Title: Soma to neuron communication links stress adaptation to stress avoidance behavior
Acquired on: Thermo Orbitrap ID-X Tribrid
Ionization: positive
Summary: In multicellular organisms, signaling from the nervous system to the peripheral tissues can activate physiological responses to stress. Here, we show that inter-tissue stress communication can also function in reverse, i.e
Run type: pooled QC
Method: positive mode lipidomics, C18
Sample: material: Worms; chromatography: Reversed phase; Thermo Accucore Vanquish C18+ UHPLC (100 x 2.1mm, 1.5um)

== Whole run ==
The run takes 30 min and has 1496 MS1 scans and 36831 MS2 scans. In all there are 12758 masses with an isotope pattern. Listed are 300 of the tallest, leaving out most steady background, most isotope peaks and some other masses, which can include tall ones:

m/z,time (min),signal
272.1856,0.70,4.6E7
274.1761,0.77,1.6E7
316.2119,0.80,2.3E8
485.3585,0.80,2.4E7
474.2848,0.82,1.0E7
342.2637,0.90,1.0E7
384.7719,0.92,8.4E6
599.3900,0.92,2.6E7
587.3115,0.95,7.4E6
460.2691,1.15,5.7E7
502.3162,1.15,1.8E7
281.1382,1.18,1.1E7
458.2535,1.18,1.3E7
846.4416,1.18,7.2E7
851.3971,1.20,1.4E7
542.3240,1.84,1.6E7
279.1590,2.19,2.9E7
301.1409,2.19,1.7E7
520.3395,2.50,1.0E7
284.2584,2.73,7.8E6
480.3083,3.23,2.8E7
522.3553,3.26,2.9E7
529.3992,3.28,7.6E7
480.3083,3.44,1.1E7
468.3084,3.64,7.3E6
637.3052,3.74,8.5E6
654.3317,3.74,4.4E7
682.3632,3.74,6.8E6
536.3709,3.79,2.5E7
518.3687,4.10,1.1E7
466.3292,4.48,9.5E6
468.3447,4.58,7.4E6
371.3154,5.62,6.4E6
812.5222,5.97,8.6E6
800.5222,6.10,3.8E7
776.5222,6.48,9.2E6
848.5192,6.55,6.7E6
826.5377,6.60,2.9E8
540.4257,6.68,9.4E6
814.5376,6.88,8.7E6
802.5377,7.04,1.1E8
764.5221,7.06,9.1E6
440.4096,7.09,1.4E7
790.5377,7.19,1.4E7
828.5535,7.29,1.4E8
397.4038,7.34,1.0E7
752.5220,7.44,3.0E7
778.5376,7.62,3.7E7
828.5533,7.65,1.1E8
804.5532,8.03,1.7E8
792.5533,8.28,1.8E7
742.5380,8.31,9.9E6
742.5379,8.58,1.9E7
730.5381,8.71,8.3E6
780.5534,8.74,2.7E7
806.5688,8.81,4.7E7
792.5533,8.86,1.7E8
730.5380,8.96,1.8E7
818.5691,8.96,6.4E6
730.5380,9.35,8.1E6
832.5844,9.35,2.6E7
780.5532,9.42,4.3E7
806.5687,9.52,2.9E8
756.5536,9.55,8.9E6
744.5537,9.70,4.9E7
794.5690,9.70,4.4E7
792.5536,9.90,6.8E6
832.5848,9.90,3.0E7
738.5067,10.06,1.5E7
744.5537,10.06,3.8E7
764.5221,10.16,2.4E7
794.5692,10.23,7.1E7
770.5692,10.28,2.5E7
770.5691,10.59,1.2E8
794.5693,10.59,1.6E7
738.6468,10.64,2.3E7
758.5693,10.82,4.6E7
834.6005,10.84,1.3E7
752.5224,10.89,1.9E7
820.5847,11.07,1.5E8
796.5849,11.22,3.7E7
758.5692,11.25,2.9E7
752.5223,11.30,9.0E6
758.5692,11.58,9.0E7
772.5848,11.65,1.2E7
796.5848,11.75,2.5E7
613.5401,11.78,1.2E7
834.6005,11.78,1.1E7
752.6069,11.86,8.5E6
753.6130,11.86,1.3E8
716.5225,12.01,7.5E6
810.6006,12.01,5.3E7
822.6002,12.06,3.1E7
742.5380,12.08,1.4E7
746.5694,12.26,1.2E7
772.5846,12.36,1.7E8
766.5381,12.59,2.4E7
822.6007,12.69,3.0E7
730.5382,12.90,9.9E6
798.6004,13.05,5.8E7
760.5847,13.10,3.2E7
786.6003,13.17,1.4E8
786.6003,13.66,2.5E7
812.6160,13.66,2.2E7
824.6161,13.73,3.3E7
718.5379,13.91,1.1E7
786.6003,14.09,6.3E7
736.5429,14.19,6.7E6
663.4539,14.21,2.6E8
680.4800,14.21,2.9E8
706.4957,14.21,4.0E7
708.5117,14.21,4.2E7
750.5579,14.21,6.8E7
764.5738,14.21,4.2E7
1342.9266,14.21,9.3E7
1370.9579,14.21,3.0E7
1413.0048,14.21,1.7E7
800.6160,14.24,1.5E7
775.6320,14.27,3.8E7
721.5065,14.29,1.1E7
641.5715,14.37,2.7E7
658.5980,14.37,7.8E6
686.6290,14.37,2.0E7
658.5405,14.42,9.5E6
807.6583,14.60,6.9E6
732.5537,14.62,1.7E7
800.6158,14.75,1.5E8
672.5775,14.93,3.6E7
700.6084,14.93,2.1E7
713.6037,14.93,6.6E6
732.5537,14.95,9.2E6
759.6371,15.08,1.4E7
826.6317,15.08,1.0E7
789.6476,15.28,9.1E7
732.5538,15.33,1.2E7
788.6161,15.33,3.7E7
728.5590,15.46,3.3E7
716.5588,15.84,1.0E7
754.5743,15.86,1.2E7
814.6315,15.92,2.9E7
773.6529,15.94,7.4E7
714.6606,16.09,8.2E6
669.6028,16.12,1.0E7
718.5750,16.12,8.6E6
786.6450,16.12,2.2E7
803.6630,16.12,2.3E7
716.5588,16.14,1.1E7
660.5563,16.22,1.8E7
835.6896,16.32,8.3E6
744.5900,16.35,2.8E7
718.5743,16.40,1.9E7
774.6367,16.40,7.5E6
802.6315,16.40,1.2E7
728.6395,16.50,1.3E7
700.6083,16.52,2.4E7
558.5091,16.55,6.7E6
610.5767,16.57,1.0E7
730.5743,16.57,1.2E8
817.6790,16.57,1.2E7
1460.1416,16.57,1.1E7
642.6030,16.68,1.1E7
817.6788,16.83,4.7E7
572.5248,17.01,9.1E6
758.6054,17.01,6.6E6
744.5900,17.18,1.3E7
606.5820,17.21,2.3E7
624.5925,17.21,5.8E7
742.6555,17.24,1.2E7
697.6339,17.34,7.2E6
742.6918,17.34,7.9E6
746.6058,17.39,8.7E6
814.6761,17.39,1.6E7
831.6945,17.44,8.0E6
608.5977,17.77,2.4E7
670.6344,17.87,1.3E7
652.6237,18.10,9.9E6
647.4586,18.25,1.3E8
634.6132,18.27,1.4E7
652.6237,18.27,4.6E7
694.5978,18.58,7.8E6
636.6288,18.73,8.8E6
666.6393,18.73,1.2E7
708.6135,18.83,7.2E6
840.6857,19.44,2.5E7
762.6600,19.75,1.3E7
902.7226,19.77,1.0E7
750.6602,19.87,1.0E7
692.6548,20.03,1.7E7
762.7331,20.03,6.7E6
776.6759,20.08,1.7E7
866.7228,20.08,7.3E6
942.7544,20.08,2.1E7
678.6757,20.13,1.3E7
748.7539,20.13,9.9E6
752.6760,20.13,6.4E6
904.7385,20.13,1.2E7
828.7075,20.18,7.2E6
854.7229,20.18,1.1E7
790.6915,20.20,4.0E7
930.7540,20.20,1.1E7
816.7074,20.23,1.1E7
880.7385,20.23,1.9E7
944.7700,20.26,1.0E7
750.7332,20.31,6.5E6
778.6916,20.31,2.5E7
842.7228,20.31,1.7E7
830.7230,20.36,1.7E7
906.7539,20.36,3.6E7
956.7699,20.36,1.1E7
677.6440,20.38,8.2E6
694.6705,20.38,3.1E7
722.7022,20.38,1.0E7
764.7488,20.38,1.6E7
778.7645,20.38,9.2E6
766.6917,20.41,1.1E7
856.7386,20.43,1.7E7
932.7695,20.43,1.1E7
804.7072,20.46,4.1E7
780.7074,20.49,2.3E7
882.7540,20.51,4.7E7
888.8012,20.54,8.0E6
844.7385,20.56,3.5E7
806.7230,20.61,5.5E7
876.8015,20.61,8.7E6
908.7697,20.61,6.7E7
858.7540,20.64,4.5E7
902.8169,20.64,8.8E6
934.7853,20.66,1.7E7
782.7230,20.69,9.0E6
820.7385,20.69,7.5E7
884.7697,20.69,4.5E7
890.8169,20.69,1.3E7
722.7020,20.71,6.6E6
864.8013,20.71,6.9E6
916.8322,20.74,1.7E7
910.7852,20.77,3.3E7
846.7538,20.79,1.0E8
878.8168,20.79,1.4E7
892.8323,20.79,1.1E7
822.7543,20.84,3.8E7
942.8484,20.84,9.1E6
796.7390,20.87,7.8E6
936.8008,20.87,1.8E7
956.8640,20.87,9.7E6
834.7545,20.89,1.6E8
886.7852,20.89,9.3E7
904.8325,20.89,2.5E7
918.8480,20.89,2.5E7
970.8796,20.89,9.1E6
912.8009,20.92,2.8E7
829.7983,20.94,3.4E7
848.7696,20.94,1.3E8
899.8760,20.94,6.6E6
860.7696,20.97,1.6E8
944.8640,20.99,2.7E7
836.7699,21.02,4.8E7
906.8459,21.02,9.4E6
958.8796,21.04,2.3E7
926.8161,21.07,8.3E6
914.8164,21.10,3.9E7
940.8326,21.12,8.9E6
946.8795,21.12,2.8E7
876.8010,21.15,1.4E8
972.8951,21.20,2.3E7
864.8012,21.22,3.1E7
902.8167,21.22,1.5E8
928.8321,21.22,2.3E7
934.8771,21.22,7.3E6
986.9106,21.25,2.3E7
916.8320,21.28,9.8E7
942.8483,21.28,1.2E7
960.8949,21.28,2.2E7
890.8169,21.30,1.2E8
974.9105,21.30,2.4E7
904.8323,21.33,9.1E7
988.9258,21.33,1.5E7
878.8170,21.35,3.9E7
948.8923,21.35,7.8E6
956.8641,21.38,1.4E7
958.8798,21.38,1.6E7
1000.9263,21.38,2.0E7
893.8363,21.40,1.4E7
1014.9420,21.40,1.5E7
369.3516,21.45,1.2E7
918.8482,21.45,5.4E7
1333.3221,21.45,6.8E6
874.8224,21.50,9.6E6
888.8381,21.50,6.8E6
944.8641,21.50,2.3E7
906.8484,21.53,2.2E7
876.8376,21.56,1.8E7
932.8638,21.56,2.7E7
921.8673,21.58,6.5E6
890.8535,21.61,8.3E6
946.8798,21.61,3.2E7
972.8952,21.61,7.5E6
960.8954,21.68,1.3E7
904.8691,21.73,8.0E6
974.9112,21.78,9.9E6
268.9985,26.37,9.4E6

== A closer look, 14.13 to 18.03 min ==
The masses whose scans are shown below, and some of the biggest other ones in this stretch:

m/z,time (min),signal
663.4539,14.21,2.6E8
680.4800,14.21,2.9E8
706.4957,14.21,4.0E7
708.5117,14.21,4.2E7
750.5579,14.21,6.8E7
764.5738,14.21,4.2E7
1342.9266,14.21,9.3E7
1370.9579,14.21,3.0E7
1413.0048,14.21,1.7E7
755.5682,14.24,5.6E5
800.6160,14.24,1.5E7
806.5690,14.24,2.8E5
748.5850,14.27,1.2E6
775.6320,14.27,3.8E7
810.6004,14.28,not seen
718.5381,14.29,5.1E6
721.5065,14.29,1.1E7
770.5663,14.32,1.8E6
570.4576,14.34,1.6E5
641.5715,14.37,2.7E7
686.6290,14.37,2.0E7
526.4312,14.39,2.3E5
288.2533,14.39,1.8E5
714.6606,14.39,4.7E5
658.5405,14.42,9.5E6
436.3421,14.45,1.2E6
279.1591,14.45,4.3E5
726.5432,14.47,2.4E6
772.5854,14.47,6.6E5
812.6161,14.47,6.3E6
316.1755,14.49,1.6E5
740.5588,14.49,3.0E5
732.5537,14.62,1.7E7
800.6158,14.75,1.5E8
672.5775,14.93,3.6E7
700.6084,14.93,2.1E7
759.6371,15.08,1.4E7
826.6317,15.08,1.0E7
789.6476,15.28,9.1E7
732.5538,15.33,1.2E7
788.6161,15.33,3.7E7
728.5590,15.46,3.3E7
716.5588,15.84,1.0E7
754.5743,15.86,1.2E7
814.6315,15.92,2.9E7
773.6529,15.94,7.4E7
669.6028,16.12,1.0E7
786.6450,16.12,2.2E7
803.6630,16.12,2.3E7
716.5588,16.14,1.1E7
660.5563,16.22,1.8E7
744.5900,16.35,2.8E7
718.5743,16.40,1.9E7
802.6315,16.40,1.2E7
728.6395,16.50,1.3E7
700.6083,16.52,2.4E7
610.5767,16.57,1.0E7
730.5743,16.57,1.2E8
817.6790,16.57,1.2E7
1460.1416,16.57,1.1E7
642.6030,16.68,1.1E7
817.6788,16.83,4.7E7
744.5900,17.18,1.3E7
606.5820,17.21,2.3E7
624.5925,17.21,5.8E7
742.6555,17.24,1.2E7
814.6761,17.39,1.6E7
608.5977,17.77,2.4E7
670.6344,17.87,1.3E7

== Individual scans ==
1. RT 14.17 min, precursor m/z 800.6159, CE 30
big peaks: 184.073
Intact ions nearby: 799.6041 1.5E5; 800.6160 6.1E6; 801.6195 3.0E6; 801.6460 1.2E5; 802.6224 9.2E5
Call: Likely formula C45H86NO8P ([M+H]+, ion C45H87NO8P+). Likely class: Glycerophospholipids.
Peak assignments: 184.073: C5H15NO4P+

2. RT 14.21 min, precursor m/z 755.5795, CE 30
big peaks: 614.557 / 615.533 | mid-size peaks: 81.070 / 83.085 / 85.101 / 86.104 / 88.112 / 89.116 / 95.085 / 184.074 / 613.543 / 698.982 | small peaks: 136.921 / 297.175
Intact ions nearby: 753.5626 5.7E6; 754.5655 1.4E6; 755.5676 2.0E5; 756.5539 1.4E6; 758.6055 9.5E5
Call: Small ions: 95.085 C7H11+, 88.112 C5H14N+, 85.101 C6H13+, 83.085 C6H11+, 81.070 C6H9+.

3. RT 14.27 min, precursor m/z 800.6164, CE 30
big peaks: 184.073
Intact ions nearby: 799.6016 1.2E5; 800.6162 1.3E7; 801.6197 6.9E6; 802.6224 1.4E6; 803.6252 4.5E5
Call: Likely formula C45H86NO8P ([M+H]+, ion C45H87NO8P+). Likely class: Glycerophospholipids.
Peak assignments: 184.073: C5H15NO4P+

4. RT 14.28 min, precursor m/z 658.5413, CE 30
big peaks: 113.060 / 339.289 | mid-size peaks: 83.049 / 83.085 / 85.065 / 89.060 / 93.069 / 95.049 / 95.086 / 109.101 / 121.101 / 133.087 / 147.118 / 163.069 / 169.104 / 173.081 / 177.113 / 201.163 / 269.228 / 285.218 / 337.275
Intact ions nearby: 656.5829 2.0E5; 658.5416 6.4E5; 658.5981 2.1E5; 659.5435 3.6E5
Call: Likely formula C41H68O5 ([M+NH4]+, ion C41H72NO5+). Likely class: Glycerolipids.
Peak assignments: 83.049: C5H7O+ | 83.085: C6H11+ | 85.065: C5H9O+ | 93.069: C7H9+ | 95.049: C6H7O+ | 95.086: C7H11+ | 109.101: C8H13+ | 113.060: C6H9O2+ | 121.101: C9H13+ | 173.081: C8H13O4+ | 201.163: C15H21+ | 337.275: C24H35N+• | 339.289: C21H39O3+

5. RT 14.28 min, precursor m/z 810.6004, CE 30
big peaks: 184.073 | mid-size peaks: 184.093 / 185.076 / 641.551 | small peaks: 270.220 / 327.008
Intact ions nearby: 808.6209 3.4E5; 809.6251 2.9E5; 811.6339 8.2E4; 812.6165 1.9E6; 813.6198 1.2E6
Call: Lipid: PC 38:4 (C46H84NO8P, [M+H]+). Sum composition; the individual chains are not resolved.
Peak assignments: 184.073: C5H15NO4P+ | 641.551: C42H73O4+

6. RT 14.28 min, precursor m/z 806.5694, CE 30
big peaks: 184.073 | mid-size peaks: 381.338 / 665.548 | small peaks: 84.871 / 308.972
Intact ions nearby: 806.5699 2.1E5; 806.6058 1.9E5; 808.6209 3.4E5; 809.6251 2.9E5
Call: Composition C46H81NO8P+; not identified further. Likely class: Glycerophospholipids.
Peak assignments: 184.073: C5H15NO4P+ | 665.548: C44H73O4+

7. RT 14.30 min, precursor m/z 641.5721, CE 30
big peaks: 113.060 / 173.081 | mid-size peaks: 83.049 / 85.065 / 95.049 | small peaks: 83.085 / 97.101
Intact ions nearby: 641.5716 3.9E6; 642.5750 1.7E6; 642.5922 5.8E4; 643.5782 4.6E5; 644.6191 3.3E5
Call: Tentative composition C39H77O6+.
Peak assignments: 83.049: C5H7O+ | 85.065: C5H9O+ | 95.049: C6H7O+ | 97.101: C7H13+ | 113.060: C6H9O2+ | 173.081: C8H13O4+

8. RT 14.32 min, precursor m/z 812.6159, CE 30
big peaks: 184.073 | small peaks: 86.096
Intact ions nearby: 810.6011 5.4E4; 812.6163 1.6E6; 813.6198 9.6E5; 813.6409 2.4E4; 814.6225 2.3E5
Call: Likely formula C46H86NO8P ([M+H]+, ion C46H87NO8P+). Likely class: Glycerophospholipids.
Peak assignments: 184.073: C5H15NO4P+

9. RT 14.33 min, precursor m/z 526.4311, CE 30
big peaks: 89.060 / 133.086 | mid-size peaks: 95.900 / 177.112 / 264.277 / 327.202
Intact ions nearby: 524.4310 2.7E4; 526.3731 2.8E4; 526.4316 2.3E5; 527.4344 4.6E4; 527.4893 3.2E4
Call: Likely formula C27H56O8 ([M+NH4]+, ion C27H60NO8+). Likely class: Organooxygen compounds.
Chance of each structure for C27H56O8 [M+NH4]+: 0.19 CCCCCCCCCCCCCOCCOCCOCCOCCOCCOCCOCCO | 0.10 CCCCCCCCCCCC(C)OCCOCCOCCOCCOCCOCCOCCO (in silico) | 0.71 not listed

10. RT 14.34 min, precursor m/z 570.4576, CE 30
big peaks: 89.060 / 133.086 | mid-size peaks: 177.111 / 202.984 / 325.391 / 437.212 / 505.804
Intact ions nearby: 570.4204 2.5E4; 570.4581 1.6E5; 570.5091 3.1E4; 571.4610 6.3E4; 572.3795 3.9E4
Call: Likely formula C29H60O9 ([M+NH4]+, ion C29H64NO9+). Likely class: Organooxygen compounds.
Peak assignments: 89.060: C4H9O2+ | 133.086: C6H13O3+ | 177.111: C8H17O4+
Chance of each structure for C29H60O9 [M+NH4]+: 0.26 CCCCCCCCCCCC(C)OCCOCCOCCOCCOCCOCCOCCOCCO | 0.14 CCCCCCCCCCCCCOCCOCCOCCOCCOCCOCCOCCOCCO | 0.04 CCCCCCCCCCC(CC)OCCOCCOCCOCCOCCOCCOCCOCCO (in silico) | 0.03 CCCCCCC(CCCCCC)OCCOCCOCCOCCOCCOCCOCCOCCO (in silico) | 0.53 not listed

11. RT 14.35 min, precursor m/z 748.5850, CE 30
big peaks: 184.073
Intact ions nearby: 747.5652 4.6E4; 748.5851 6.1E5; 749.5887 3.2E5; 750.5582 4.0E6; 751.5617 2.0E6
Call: Likely formula C41H82NO8P ([M+H]+, ion C41H83NO8P+). Likely class: Glycerophospholipids.
Peak assignments: 184.073: C5H15NO4P+

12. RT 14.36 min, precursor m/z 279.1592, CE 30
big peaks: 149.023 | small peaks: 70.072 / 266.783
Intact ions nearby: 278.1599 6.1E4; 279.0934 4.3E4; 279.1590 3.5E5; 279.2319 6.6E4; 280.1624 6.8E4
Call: Composition C16H23O4+; not identified further. Likely class: Benzene and substituted derivatives.
Peak assignments: 149.023: C8H5O3+
Chance of each structure for C16H22O4 [M+H]+: 0.26 Diisobutyl phthalate, CC(C)COC(=O)c1ccccc1C(=O)OCC(C)C | 0.06 Dibutyl phthalate, CCCCOC(=O)c1ccccc1C(=O)OCCCC | 0.05 Octyl hydrogen phthalate, CCCCCCCCOC(=O)c1ccccc1C(=O)O | 0.63 not listed

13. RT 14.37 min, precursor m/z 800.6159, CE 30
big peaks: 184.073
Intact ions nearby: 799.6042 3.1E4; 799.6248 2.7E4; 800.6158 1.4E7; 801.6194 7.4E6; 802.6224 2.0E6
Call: Likely formula C45H86NO8P ([M+H]+, ion C45H87NO8P+). Likely class: Glycerophospholipids.
Peak assignments: 184.073: C5H15NO4P+

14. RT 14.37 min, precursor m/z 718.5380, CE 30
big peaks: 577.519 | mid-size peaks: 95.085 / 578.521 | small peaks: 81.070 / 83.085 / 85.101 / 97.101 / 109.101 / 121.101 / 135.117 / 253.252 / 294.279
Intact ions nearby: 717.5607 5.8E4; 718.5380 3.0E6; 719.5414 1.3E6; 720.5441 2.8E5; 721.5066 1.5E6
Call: phosphatidylethanolamine; PE 34:1; C39H76NO8P; [M+H]+. Only the total of carbons and double bonds is known.
Peak assignments: 81.070: C6H9+ | 83.085: C6H11+ | 85.101: C6H13+ | 95.085: C7H11+ | 97.101: C7H13+ | 109.101: C8H13+ | 253.252: C17H33O+ | 577.519: C37H69O4+

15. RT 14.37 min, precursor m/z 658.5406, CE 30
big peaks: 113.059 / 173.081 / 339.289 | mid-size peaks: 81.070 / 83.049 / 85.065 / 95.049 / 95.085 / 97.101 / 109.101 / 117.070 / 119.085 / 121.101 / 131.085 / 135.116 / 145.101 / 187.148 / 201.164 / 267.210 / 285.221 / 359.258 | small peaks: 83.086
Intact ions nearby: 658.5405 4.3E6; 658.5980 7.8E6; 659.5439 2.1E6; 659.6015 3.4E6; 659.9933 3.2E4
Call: Tentative composition C41H72NO5+.
Peak assignments: 81.070: C6H9+ | 83.049: C5H7O+ | 83.086: C6H11+ | 85.065: C5H9O+ | 95.049: C6H7O+ | 95.085: C7H11+ | 97.101: C7H13+ | 109.101: C8H13+ | 113.059: C6H9O2+ | 117.070: C9H9+ | 119.085: C9H11+ | 121.101: C9H13+ | 131.085: C10H11+ | 135.116: C10H15+ | 145.101: C11H13+ | 173.081: C8H13O4+ | 187.148: C14H19+ | 201.164: C15H21+ | 267.210: C20H27+ | 285.221: C20H29O+ | 339.289: C21H39O3+ | 359.258: C23H35O3+

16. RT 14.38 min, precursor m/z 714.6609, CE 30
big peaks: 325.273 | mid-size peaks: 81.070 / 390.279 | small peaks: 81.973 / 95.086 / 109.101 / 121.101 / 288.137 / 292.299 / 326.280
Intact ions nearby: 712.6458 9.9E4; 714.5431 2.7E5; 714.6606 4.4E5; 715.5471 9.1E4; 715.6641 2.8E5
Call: Precursor ion composition C43H88NO6+; no structure assigned.
Peak assignments: 81.070: C6H9+ | 95.086: C7H11+ | 109.101: C8H13+ | 121.101: C9H13+ | 292.299: C20H38N+ | 325.273: C20H37O3+

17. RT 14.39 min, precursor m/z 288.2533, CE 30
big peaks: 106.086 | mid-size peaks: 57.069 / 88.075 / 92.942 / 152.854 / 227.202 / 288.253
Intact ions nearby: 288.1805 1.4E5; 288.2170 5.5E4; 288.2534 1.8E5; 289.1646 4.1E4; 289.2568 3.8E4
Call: [M+H]+ of C16H33NO3: Lauryl diethanolamide, CCCCCCCCCCCC(=O)N(CCO)CCO, or an isomer much like it. Likely class: Fatty Acyls.
Peak assignments: 57.069: C4H9+ | 88.075: C4H10NO+ | 106.086: C4H12NO2+ | 288.253: C16H34NO3+ precursor
Chance of each structure for C16H33NO3 [M+H]+: 0.15 Lauryl diethanolamide, CCCCCCCCCCCC(=O)N(CCO)CCO | 0.85 not listed

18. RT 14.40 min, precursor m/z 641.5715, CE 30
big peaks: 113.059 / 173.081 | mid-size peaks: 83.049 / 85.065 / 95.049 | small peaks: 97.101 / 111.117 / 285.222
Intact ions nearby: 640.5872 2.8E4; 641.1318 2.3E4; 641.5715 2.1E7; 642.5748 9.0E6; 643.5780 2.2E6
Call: Tentative composition C39H77O6+.
Peak assignments: 83.049: C5H7O+ | 85.065: C5H9O+ | 95.049: C6H7O+ | 97.101: C7H13+ | 113.059: C6H9O2+ | 173.081: C8H13O4+

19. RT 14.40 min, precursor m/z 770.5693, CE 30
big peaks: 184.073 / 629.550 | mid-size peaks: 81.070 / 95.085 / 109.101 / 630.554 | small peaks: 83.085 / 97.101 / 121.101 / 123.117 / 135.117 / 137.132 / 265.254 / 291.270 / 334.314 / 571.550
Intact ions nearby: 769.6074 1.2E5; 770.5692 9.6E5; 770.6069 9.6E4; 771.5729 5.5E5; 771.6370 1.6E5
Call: Composition C43H81NO8P+; not identified further. Likely class: Glycerophospholipids.
Peak assignments: 81.070: C6H9+ | 83.085: C6H11+ | 95.085: C7H11+ | 97.101: C7H13+ | 109.101: C8H13+ | 121.101: C9H13+ | 123.117: C9H15+ | 135.117: C10H15+ | 184.073: C5H15NO4P+ | 629.550: C41H73O4+

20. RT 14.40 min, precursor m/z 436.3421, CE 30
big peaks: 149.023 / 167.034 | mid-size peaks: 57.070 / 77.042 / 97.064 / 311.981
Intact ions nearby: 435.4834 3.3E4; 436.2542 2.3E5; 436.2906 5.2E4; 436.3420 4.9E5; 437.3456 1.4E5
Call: Likely formula C26H42O4 ([M+NH4]+, ion C26H46NO4+). Likely class: Benzene and substituted derivatives.
Peak assignments: 57.070: C4H9+ | 97.064: C6H9O+ | 149.023: C8H5O3+ | 167.034: C8H7O4+
Chance of each structure for C26H42O4 [M+NH4]+: 0.10 Dinonyl phthalate, CCCCCCCCCOC(=O)c1ccccc1C(=O)OCCCCCCCCC | 0.05 bis(2-ethylheptyl) benzene-1,2-dicarboxylate, CCCCCC(CC)COC(=O)c1ccccc1C(=O)OCC(CC)CCCCC | 0.05 Di(2,6-dimethyl-4-heptyl) phthalate, CC(C)CC(CC(C)C)OC(=O)c1ccccc1C(=O)OC(CC(C)C)CC(C)C | 0.04 dinonan-2-yl benzene-1,3-dicarboxylate, CCCCCCCC(C)OC(=O)c1cccc(C(=O)OC(C)CCCCCCC)c1 | 0.76 not listed

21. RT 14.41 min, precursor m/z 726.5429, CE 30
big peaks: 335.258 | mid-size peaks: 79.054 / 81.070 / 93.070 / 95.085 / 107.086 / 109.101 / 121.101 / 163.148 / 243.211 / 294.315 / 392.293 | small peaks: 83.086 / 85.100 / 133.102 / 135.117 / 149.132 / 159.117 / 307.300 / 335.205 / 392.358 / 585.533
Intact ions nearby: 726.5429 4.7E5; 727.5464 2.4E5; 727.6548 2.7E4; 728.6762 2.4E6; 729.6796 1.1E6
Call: Composition C41H77NO7P+; not identified further. Likely class: Glycerophospholipids.
Peak assignments: 79.054: C6H7+ | 81.070: C6H9+ | 83.086: C6H11+ | 93.070: C7H9+ | 95.085: C7H11+ | 107.086: C8H11+ | 109.101: C8H13+ | 121.101: C9H13+ | 133.102: C10H13+ | 135.117: C10H15+ | 149.132: C11H17+ | 163.148: C12H19+ | 243.211: C18H27+ | 294.315: C20H40N+ | 335.258: C21H35O3+ | 392.293: C20H43NO4P+

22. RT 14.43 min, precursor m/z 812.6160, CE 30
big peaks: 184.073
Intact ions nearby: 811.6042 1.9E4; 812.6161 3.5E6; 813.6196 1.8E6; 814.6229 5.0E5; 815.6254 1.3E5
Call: [M+H]+ of PC 38:3, C46H86NO8P.
Peak assignments: 184.073: C5H15NO4P+

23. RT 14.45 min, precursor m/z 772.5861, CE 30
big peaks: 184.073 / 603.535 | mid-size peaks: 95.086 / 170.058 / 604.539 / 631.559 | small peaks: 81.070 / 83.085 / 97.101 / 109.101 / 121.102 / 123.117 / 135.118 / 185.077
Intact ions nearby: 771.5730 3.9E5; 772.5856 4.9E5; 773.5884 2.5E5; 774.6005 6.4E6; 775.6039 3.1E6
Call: Likely formula C43H82NO8P ([M+H]+, ion C43H83NO8P+). Likely class: Glycerophospholipids.
Peak assignments: 81.070: C6H9+ | 83.085: C6H11+ | 95.086: C7H11+ | 109.101: C8H13+ | 121.102: C9H13+ | 170.058: C4H13NO4P+ | 184.073: C5H15NO4P+ | 603.535: C39H71O4+
Chance of each structure for C43H82NO8P [M+H]+: 0.12 CCCCCCCCC=CCCCCCCCC(=O)OCC(COP(=O)(O)OCCN(C)C)OC(=O)CCCCCCCC=CCCCCCCCC | 0.88 not listed

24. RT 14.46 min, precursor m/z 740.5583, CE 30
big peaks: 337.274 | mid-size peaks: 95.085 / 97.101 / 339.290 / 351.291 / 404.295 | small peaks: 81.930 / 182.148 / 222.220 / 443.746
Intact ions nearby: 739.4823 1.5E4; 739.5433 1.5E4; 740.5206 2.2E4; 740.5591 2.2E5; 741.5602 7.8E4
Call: Composition C42H79NO7P+; not identified further. Likely class: Glycerophospholipids.
Peak assignments: 95.085: C7H11+ | 97.101: C7H13+ | 337.274: C21H37O3+ | 404.295: C28H38NO+

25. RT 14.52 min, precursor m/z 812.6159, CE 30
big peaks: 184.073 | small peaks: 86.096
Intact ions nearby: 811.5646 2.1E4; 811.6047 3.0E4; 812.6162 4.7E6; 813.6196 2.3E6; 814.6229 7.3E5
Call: Likely formula C46H86NO8P ([M+H]+, ion C46H87NO8P+). Likely class: Glycerophospholipids.
Peak assignments: 184.073: C5H15NO4P+

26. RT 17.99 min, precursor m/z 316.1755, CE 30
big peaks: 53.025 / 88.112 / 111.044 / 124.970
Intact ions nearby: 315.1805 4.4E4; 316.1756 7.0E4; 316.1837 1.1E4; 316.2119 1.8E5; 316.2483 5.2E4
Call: Tentative composition C15H26NO6+. Another ion of the same compound would help confirm this. The spectrum may be mixed.
Peak assignments: 88.112: C5H14N+ | 111.044: C6H7O2+

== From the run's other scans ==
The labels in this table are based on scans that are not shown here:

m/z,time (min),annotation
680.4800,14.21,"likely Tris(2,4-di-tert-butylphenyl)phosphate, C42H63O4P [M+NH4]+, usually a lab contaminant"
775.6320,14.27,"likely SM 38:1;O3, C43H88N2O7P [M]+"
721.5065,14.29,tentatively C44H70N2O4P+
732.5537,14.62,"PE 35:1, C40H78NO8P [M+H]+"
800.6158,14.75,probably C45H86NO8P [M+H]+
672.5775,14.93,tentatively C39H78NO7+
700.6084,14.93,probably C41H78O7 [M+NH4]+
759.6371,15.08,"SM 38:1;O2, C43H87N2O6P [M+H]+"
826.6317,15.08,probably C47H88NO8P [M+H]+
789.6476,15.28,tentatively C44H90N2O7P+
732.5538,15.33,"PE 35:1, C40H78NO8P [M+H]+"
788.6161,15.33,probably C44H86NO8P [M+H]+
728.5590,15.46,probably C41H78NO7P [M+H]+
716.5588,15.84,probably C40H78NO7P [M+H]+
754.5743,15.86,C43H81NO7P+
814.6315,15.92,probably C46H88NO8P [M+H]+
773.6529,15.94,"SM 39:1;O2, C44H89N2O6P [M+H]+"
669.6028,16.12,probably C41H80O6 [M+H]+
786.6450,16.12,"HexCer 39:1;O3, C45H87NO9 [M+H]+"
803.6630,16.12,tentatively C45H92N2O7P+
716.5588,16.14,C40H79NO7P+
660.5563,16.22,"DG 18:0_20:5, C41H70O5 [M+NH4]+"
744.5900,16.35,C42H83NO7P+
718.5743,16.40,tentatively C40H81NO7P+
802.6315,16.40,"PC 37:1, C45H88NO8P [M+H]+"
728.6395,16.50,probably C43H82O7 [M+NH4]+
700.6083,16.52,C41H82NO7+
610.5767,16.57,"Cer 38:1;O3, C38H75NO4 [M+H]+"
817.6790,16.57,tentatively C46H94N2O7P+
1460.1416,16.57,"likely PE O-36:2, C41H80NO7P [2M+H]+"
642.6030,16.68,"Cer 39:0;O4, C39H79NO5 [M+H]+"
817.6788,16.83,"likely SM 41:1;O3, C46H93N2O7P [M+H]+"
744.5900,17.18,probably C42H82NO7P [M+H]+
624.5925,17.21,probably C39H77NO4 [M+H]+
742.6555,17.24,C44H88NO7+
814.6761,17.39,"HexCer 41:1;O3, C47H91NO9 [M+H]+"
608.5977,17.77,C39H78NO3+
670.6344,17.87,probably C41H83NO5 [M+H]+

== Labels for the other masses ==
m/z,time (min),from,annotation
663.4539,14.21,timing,"probably [M+H]+ of the molecule that gives 680.4800 (likely Tris(2,4-di-tert-butylphenyl)phosphate), usually a lab contaminant"
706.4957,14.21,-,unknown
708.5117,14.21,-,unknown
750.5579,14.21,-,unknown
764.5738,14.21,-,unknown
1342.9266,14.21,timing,"probably [2M+NH4]+ of the molecule that gives 680.4800 (likely Tris(2,4-di-tert-butylphenyl)phosphate), usually a lab contaminant"
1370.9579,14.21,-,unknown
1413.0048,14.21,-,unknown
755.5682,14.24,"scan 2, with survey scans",probably an isotope peak of 754.5655
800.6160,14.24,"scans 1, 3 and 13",probably C45H86NO8P [M+H]+
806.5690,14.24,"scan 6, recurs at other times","C46H81NO8P+ (perhaps background, or a peak's tail)"
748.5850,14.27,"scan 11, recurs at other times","probably C41H82NO8P [M+H]+ (perhaps background, or a peak's tail)"
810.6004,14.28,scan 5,"PC 38:4, C46H84NO8P [M+H]+ (not in the survey scan, so doubtful)"
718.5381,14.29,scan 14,"PE 34:1, C39H76NO8P [M+H]+"
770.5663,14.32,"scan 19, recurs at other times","C43H81NO8P+ (perhaps background, or a peak's tail)"
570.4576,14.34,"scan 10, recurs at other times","probably C29H60O9 [M+NH4]+ (perhaps background, or a peak's tail)"
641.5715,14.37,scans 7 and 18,tentatively C39H77O6+
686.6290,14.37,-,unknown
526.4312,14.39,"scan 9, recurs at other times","probably C27H56O8 [M+NH4]+ (perhaps background, or a peak's tail)"
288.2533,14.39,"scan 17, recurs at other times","Lauryl diethanolamide or an isomer, C16H33NO3 [M+H]+, usually a lab contaminant (perhaps background, or a peak's tail)"
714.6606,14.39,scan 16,C43H88NO6+
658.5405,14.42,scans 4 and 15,probably C41H68O5 [M+NH4]+
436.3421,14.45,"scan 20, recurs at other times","probably C26H42O4 [M+NH4]+ (perhaps background, or a peak's tail)"
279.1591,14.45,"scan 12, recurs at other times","C16H23O4+ (perhaps background, or a peak's tail)"
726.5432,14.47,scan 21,C41H77NO7P+
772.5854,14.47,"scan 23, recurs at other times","probably C43H82NO8P [M+H]+ (perhaps background, or a peak's tail)"
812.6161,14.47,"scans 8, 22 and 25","PC 38:3, C46H86NO8P [M+H]+"
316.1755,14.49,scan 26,tentatively C15H26NO6+ (the spectrum may be mixed)
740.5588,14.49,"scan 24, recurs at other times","C42H79NO7P+ (perhaps background, or a peak's tail)"
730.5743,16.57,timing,probably [M+H]+ of the molecule that gives 1460.1416 (likely PE O-36:2)
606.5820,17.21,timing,probably [M+H-H2O]+ of the molecule that gives 624.5925 (C39H77NO4)

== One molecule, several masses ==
- At 14.21 min, 3 masses probably come from one molecule, likely Tris(2,4-di-tert-butylphenyl)phosphate (C42H63O4P), usually a lab contaminant: 680.4800 [M+NH4]+, 663.4539 [M+H]+ and 1342.9266 [2M+NH4]+.
- At 16.57 min, 2 masses probably come from one molecule, likely PE O-36:2 (C41H80NO7P): 1460.1416 [2M+H]+ and 730.5743 [M+H]+.
- At 17.21 min, 2 masses probably come from one molecule, C39H77NO4: 624.5925 [M+H]+ and 606.5820 [M+H-H2O]+.